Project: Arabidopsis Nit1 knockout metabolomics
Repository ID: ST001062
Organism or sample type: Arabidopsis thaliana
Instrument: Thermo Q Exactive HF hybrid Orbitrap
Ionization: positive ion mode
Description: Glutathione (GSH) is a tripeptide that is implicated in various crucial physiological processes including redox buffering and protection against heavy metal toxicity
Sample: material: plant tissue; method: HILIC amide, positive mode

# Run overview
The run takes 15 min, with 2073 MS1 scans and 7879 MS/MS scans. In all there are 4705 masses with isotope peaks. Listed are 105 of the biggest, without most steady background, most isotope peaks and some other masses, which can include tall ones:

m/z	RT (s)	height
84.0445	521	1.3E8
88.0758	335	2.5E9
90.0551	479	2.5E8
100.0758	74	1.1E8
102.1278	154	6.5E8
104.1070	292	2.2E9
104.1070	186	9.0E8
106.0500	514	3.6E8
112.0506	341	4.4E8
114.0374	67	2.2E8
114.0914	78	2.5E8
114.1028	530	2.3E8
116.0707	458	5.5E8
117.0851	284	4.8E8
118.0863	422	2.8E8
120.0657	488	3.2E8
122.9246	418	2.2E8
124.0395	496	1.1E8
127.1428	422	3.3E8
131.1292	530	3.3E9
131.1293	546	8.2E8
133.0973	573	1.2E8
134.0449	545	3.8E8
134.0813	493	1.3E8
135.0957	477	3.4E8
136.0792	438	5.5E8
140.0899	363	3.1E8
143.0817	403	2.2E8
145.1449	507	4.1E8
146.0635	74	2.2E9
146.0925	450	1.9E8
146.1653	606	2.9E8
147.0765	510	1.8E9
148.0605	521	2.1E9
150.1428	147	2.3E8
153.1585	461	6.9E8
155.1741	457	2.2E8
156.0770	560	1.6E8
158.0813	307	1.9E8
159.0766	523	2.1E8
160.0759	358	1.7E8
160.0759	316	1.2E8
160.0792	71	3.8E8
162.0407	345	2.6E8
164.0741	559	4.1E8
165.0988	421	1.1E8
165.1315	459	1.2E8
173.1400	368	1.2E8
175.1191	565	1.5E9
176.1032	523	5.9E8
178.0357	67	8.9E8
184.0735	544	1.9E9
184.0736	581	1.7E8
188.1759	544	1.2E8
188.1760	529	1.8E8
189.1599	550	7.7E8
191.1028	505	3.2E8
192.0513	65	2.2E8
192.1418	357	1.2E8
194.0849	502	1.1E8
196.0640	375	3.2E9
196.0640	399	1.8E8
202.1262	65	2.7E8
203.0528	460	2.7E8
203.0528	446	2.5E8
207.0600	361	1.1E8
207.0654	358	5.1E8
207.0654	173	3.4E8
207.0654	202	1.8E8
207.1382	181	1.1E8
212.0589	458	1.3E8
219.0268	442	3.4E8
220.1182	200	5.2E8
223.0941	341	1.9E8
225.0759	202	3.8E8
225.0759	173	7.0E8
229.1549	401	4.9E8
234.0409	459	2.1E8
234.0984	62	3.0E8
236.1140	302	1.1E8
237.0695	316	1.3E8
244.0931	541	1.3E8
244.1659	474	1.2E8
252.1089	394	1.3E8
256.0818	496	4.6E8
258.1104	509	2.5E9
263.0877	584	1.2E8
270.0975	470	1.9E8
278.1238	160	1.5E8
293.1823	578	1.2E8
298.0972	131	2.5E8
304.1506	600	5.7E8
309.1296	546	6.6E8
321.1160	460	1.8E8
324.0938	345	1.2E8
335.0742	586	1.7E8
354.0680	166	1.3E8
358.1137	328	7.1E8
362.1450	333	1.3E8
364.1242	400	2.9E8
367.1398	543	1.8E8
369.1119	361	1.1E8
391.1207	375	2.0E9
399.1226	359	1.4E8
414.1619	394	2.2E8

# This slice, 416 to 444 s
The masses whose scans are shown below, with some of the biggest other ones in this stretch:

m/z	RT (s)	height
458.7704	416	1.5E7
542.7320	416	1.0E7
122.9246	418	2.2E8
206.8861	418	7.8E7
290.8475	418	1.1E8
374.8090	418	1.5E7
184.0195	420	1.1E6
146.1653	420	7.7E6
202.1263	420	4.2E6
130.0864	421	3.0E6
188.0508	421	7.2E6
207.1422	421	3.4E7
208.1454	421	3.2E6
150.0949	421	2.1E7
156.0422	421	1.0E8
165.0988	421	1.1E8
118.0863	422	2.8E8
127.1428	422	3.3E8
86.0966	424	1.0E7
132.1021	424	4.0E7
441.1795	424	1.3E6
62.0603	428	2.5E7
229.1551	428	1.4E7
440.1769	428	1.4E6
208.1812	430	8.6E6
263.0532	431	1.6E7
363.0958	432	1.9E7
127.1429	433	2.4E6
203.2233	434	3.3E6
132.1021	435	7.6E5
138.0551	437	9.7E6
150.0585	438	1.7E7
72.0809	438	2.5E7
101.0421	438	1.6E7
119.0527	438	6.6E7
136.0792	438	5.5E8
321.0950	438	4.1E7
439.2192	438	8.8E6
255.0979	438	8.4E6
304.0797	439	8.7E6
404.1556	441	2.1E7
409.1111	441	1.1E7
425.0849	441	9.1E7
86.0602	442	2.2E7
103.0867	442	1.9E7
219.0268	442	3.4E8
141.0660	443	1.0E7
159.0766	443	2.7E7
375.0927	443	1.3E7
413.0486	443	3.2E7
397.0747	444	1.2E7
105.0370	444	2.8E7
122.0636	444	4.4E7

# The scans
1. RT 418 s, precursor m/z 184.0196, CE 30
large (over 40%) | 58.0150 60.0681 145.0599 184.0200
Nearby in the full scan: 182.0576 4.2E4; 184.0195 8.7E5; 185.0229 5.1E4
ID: The ion is C6H11KNOS+. Another ion of the same compound would help confirm this.

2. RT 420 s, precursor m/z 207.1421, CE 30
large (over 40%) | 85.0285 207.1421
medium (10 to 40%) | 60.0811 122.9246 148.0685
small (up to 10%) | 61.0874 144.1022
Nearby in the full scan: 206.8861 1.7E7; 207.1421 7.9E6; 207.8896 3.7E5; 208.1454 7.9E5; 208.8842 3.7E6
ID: Unassigned. The spectrum may be mixed.

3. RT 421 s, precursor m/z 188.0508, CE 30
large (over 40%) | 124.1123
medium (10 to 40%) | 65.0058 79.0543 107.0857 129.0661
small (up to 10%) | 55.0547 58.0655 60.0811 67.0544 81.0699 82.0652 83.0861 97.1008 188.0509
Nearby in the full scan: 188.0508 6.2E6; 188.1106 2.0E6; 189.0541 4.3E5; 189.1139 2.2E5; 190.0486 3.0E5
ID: The ion is C6H15KNOS+. Another ion of the same compound would help confirm this.

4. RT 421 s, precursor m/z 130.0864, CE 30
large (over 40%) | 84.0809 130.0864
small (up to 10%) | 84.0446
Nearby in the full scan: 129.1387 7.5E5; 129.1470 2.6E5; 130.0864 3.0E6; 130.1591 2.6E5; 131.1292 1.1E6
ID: Ion C6H12NO2+, likely [M+H]+ of C6H11NO2; structure open.
Peak assignments:
- 130.0864 = C6H12NO2+ precursor
- 84.0809 = C5H10N+ (loss of CH2O2)
- 84.0446 = C4H6NO+ (loss of C2H6O)
Ranked candidates for C6H11NO2 [M+H]+:
- Pipecolic acid, O=C(O)C1CCCCN1 (0.11)
- something else (0.89)

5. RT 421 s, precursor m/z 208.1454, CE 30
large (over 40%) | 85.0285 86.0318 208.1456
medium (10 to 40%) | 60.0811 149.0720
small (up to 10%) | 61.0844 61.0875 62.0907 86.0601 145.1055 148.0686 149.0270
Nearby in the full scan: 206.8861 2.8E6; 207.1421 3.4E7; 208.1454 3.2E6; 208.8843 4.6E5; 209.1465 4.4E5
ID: Losses from the precursor: C3H9N to 149.0720. Small ions: 60.0811 C3H10N+.

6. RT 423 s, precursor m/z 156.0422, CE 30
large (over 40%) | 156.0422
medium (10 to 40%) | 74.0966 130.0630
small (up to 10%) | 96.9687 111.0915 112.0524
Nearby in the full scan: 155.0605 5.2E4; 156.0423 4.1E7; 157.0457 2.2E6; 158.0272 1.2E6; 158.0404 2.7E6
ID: Losses from the precursor: CO2 to 112.0524, C3H9N to 96.9687.

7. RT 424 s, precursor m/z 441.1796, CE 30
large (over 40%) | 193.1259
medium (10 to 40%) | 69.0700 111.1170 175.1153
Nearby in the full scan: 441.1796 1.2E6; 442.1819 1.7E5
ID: The ion is C17H30NO12+. What was isolated is the M+1 isotope of that ion.

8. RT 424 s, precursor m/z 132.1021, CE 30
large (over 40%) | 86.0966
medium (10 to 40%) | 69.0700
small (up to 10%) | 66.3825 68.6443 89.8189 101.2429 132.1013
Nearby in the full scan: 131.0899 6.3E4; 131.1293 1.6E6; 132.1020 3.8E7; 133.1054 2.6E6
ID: Tentatively Isoleucine, CCC(C)C(N)C(=O)O or a related isomer (C6H13NO2, [M+H]+).
Peak assignments:
- 132.1013 = C6H14NO2+ precursor
- 86.0966 = C5H12N+ (loss of CH2O2)
- 69.0700 = C5H9+ (loss of CH5NO2)

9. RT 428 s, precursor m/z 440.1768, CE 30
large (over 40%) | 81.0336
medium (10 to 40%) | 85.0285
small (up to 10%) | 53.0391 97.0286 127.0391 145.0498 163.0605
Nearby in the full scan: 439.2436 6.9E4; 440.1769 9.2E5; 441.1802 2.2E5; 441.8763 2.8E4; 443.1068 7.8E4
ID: Ion C17H30NO12+, likely [M+NH4]+ of C17H26O12; structure open. Class: Organooxygen compounds.
Peak assignments:
- 145.0498 = C6H9O4+
- 127.0391 = C6H7O3+
- 97.0286 = C5H5O2+
- 85.0285 = C4H5O2+
- 81.0336 = C5H5O+

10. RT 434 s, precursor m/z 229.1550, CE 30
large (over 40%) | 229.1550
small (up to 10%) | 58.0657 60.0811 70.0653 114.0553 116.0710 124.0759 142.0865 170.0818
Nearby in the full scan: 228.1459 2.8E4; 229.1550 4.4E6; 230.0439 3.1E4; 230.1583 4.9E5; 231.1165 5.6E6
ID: Likely Tmap, CC(C(=O)N1CCCC1C(=O)[O-])[N+](C)(C)C (C11H21N2O3, [M]+).
Peak assignments:
- 229.1550 = C11H21N2O3+ precursor
- 170.0818 = C8H12NO3+ (loss of C3H9N)
- 142.0865 = C7H12NO2+ (loss of C4H9NO)
- 124.0759 = C7H10NO+
- 116.0710 = C5H10NO2+
- 114.0553 = C5H8NO2+
- 70.0653 = C4H8N+ pyrrolinium (proline/pyrrolidine immonium)
- 60.0811 = C3H10N+ protonated trimethylamine
- 58.0657 = C3H8N+
Ranked candidates for C11H20N2O3 [M]+:
- Tmap, CC(C(=O)N1CCCC1C(=O)[O-])[N+](C)(C)C (0.71)
- something else (0.29)

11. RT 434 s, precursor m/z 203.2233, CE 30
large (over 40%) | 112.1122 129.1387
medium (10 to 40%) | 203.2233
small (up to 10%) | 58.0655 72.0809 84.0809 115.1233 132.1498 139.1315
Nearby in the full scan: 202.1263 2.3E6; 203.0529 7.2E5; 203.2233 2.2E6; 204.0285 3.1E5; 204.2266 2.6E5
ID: Ion C10H27N4+, likely [M+H]+ of C10H26N4; structure open.
Peak assignments:
- 203.2233 = C10H27N4+ precursor
- 129.1387 = C7H17N2+ (loss of C3H10N2)
- 84.0809 = C5H10N+
- 72.0809 = C4H10N+
- 58.0655 = C3H8N+

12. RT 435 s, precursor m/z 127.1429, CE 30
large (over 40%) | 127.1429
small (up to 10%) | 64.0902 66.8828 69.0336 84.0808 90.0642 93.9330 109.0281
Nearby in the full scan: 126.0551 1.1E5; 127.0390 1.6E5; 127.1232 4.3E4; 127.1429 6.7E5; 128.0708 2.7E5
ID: Not annotated.

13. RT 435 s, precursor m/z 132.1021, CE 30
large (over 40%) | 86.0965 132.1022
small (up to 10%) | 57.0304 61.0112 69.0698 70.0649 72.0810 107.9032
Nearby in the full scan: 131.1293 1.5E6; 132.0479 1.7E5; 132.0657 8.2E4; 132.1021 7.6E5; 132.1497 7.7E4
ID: Tentatively Leucine, CC(C)CC(N)C(=O)O or a related isomer (C6H13NO2, [M+H]+). Class: Carboxylic acids and derivatives.
Peak assignments:
- 132.1022 = C6H14NO2+ precursor
- 86.0965 = C5H12N+ (loss of CH2O2)
- 72.0810 = C4H10N+ (loss of C2H4O2)
- 70.0649 = C4H8N+ (loss of C2H6O2)
- 69.0698 = C5H9+ (loss of CH5NO2)

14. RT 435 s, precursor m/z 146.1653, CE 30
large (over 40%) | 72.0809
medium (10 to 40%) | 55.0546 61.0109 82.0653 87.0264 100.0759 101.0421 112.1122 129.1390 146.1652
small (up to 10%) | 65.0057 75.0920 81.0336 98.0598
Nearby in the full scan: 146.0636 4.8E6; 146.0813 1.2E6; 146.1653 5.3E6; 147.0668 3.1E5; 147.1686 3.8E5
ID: [M+H]+ of C7H19N3; probably spermidine, NCCCCNCCCN or a near isomer. Class: Organonitrogen compounds. The spectrum may be mixed.
Peak assignments:
- 146.1652 = C7H20N3+ precursor
- 129.1390 = C7H17N2+ (loss of NH3)
- 75.0920 = C3H11N2+ (loss of C4H9N)
- 72.0809 = C4H10N+ (loss of C3H10N2)
- 55.0546 = C4H7+
Ranked candidates for C7H19N3 [M+H]+:
- spermidine, NCCCCNCCCN (0.45)
- something else (0.55)

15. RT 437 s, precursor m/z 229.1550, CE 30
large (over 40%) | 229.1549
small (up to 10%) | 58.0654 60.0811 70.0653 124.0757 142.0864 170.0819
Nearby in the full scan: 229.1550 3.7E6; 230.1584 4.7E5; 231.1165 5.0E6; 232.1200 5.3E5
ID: Likely Tmap, CC(C(=O)N1CCCC1C(=O)[O-])[N+](C)(C)C (C11H21N2O3, [M]+). Class: Carboxylic acids and derivatives.
Peak assignments:
- 229.1549 = C11H21N2O3+ precursor
- 170.0819 = C8H12NO3+ (loss of C3H9N)
- 142.0864 = C7H12NO2+ (loss of C4H9NO)
- 124.0757 = C7H10NO+
- 70.0653 = C4H8N+ pyrrolinium (proline/pyrrolidine immonium)
- 60.0811 = C3H10N+ protonated trimethylamine
- 58.0654 = C3H8N+
Ranked candidates for C11H20N2O3 [M]+:
- Tmap, CC(C(=O)N1CCCC1C(=O)[O-])[N+](C)(C)C (0.71)
- something else (0.29)

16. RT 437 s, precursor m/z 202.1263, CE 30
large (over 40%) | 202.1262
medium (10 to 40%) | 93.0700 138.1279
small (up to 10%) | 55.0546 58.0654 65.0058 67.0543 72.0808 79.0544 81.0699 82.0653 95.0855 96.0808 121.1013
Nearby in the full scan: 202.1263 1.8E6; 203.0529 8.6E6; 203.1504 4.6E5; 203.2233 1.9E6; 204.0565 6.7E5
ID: Level 2: 9-methanesulfinylnonanenitrile | C10H19NOS | [M+H]+ | CS(=O)CCCCCCCCC#N.
Peak assignments:
- 202.1262 = C10H20NOS+ precursor
- 138.1279 = C9H16N+ (piece *CCCCCCCCC#N)
- 121.1013 = C9H13+
- 96.0808 = C6H10N+ (piece *CCCCCC#N)
- 95.0855 = C7H11+
- 93.0700 = C7H9+
- 82.0653 = C5H8N+ (piece *CCCCC#N)
- 81.0699 = C6H9+
- 79.0544 = C6H7+

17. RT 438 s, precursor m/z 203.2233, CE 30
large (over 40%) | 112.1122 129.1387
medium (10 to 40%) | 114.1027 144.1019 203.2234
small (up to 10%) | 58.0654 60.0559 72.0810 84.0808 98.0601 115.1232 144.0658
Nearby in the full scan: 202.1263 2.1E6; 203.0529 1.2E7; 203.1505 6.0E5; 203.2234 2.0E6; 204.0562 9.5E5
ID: Ion C10H27N4+, likely [M+H]+ of C10H26N4; structure open. Class: Organonitrogen compounds. The spectrum may be mixed.
Peak assignments:
- 203.2234 = C10H27N4+ precursor
- 129.1387 = C7H17N2+ (loss of C3H10N2)
- 84.0808 = C5H10N+
- 72.0810 = C4H10N+
- 58.0654 = C3H8N+

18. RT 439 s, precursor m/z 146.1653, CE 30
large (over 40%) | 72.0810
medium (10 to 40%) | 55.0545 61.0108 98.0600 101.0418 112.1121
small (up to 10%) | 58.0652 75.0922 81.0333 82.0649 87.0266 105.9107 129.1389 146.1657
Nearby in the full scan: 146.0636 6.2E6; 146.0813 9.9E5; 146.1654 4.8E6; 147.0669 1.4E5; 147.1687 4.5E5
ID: Neutral formula C7H19N3 ([M+H]+); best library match spermidine, SMILES C(CCN)NCCCCN.
Peak assignments:
- 146.1657 = C7H20N3+ precursor
- 129.1389 = C7H17N2+ (loss of NH3)
- 75.0922 = C3H11N2+ (loss of C4H9N)
- 72.0810 = C4H10N+ (piece *CCCCN)
- 58.0652 = C3H8N+ (loss of C4H12N2)
- 55.0545 = C4H7+

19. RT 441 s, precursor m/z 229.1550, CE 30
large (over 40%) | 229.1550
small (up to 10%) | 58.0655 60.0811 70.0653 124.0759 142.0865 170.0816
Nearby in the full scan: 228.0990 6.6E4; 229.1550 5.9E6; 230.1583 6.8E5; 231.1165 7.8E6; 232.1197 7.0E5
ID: Likely Tmap, CC(C(=O)N1CCCC1C(=O)[O-])[N+](C)(C)C (C11H21N2O3, [M]+).
Peak assignments:
- 229.1550 = C11H21N2O3+ precursor
- 170.0816 = C8H12NO3+ (loss of C3H9N)
- 142.0865 = C7H12NO2+ (loss of C4H9NO)
- 124.0759 = C7H10NO+
- 70.0653 = C4H8N+ pyrrolinium (proline/pyrrolidine immonium)
- 60.0811 = C3H10N+ protonated trimethylamine
- 58.0655 = C3H8N+
Ranked candidates for C11H20N2O3 [M]+:
- Tmap, CC(C(=O)N1CCCC1C(=O)[O-])[N+](C)(C)C (0.71)
- something else (0.29)

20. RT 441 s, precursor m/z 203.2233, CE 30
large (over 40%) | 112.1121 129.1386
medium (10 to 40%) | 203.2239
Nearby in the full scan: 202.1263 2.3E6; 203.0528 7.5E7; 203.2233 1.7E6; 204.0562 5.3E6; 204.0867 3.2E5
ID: The ion is C10H27N4+. Class: Organonitrogen compounds.
Peak assignments:
- 203.2239 = C10H27N4+ precursor
- 129.1386 = C7H17N2+ (loss of C3H10N2)
Ranked candidates for C10H26N4 [M+H]+:
- Spermine, NCCCNCCCCNCCCN (0.15)
- Thermospermine, NCCCCNCCCNCCCN (0.04)
- something else (0.81)

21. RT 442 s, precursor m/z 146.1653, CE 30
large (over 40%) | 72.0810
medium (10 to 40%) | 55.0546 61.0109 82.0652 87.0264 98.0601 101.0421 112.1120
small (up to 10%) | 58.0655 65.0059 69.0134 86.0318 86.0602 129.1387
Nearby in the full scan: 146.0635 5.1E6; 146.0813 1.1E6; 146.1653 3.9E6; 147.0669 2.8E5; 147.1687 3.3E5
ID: [M+H]+ of C7H19N3: spermidine, NCCCCNCCCN, or an isomer much like it. The spectrum may be mixed.

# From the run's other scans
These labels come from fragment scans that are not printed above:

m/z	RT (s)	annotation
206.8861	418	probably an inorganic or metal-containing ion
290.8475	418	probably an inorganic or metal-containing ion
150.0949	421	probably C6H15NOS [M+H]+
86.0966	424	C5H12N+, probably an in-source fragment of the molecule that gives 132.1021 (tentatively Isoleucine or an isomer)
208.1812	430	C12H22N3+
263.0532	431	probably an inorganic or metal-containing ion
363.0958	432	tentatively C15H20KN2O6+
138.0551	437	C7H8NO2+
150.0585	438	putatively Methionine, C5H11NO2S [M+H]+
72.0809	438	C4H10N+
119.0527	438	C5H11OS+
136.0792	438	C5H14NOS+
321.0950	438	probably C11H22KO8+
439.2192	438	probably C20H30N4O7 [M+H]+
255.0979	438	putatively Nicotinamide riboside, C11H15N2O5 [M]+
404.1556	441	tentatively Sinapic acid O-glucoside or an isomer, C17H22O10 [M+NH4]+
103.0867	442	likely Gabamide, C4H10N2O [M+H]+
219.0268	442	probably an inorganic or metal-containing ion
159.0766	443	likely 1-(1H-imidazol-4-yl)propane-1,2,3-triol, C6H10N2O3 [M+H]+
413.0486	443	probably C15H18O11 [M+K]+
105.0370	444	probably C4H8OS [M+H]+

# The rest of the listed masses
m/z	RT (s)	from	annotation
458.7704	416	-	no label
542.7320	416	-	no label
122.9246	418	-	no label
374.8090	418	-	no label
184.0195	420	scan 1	probably C6H11KNOS+
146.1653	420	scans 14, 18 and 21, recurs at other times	likely spermidine or an isomer, C7H19N3 [M+H]+ (the spectrum may be mixed) (perhaps background, or a peak's tail)
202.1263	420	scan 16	putatively 9-methanesulfinylnonanenitrile, C10H19NOS [M+H]+
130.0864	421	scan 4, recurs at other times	probably C6H11NO2 [M+H]+ (perhaps background, or a peak's tail)
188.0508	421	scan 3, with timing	probably [M+K]+ of the molecule that gives 150.0949 (C6H15NOS)
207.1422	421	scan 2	no label
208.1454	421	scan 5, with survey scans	probably an isotope peak of 207.1422
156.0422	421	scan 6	no label
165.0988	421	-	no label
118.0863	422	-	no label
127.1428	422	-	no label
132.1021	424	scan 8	tentatively Isoleucine or an isomer, C6H13NO2 [M+H]+
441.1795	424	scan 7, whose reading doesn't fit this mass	no label
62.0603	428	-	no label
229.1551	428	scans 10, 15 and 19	likely Tmap, C11H21N2O3 [M]+
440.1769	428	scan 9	probably C17H26O12 [M+NH4]+
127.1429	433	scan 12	no label
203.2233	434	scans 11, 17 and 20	probably C10H26N4 [M+H]+
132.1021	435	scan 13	tentatively Leucine or an isomer, C6H13NO2 [M+H]+
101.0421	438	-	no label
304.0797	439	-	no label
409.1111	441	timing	probably [M+Na]+ of the molecule that gives 404.1556 (tentatively Sinapic acid O-glucoside or an isomer)
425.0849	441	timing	probably [M+K]+ of the molecule that gives 404.1556 (tentatively Sinapic acid O-glucoside or an isomer)
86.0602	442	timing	probably [M+H-NH3]+ of the molecule that gives 103.0867 (likely Gabamide)
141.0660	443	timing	probably [M+H-H2O]+ of the molecule that gives 159.0766 (likely 1-(1H-imidazol-4-yl)propane-1,2,3-triol)
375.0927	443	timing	probably [M+H]+ of the molecule that gives 413.0486 (C15H18O11)
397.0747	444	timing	probably [M+Na]+ of the molecule that gives 413.0486 (C15H18O11)
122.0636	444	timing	probably [M+NH4]+ of the molecule that gives 105.0370 (C4H8OS)

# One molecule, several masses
- At 421 s, 2 masses probably come from one molecule, C6H15NOS: 150.0949 [M+H]+ and 188.0508 [M+K]+.
- At 424 s, 2 masses probably come from one molecule, tentatively Isoleucine or an isomer (C6H13NO2): 132.1021 [M+H]+ and 86.0966 fragment.
- At 441 s, 3 masses probably come from one molecule, tentatively Sinapic acid O-glucoside or an isomer (C17H22O10): 404.1556 [M+NH4]+, 409.1111 [M+Na]+ and 425.0849 [M+K]+.
- At 442 s, 2 masses probably come from one molecule, likely Gabamide (C4H10N2O): 103.0867 [M+H]+ and 86.0602 [M+H-NH3]+.
- At 443 s, 2 masses probably come from one molecule, likely 1-(1H-imidazol-4-yl)propane-1,2,3-triol (C6H10N2O3): 159.0766 [M+H]+ and 141.0660 [M+H-H2O]+.
- At 443 s, 3 masses probably come from one molecule, C15H18O11: 413.0486 [M+K]+, 375.0927 [M+H]+ and 397.0747 [M+Na]+.
- At 444 s, 2 masses probably come from one molecule, C4H8OS: 105.0370 [M+H]+ and 122.0636 [M+NH4]+.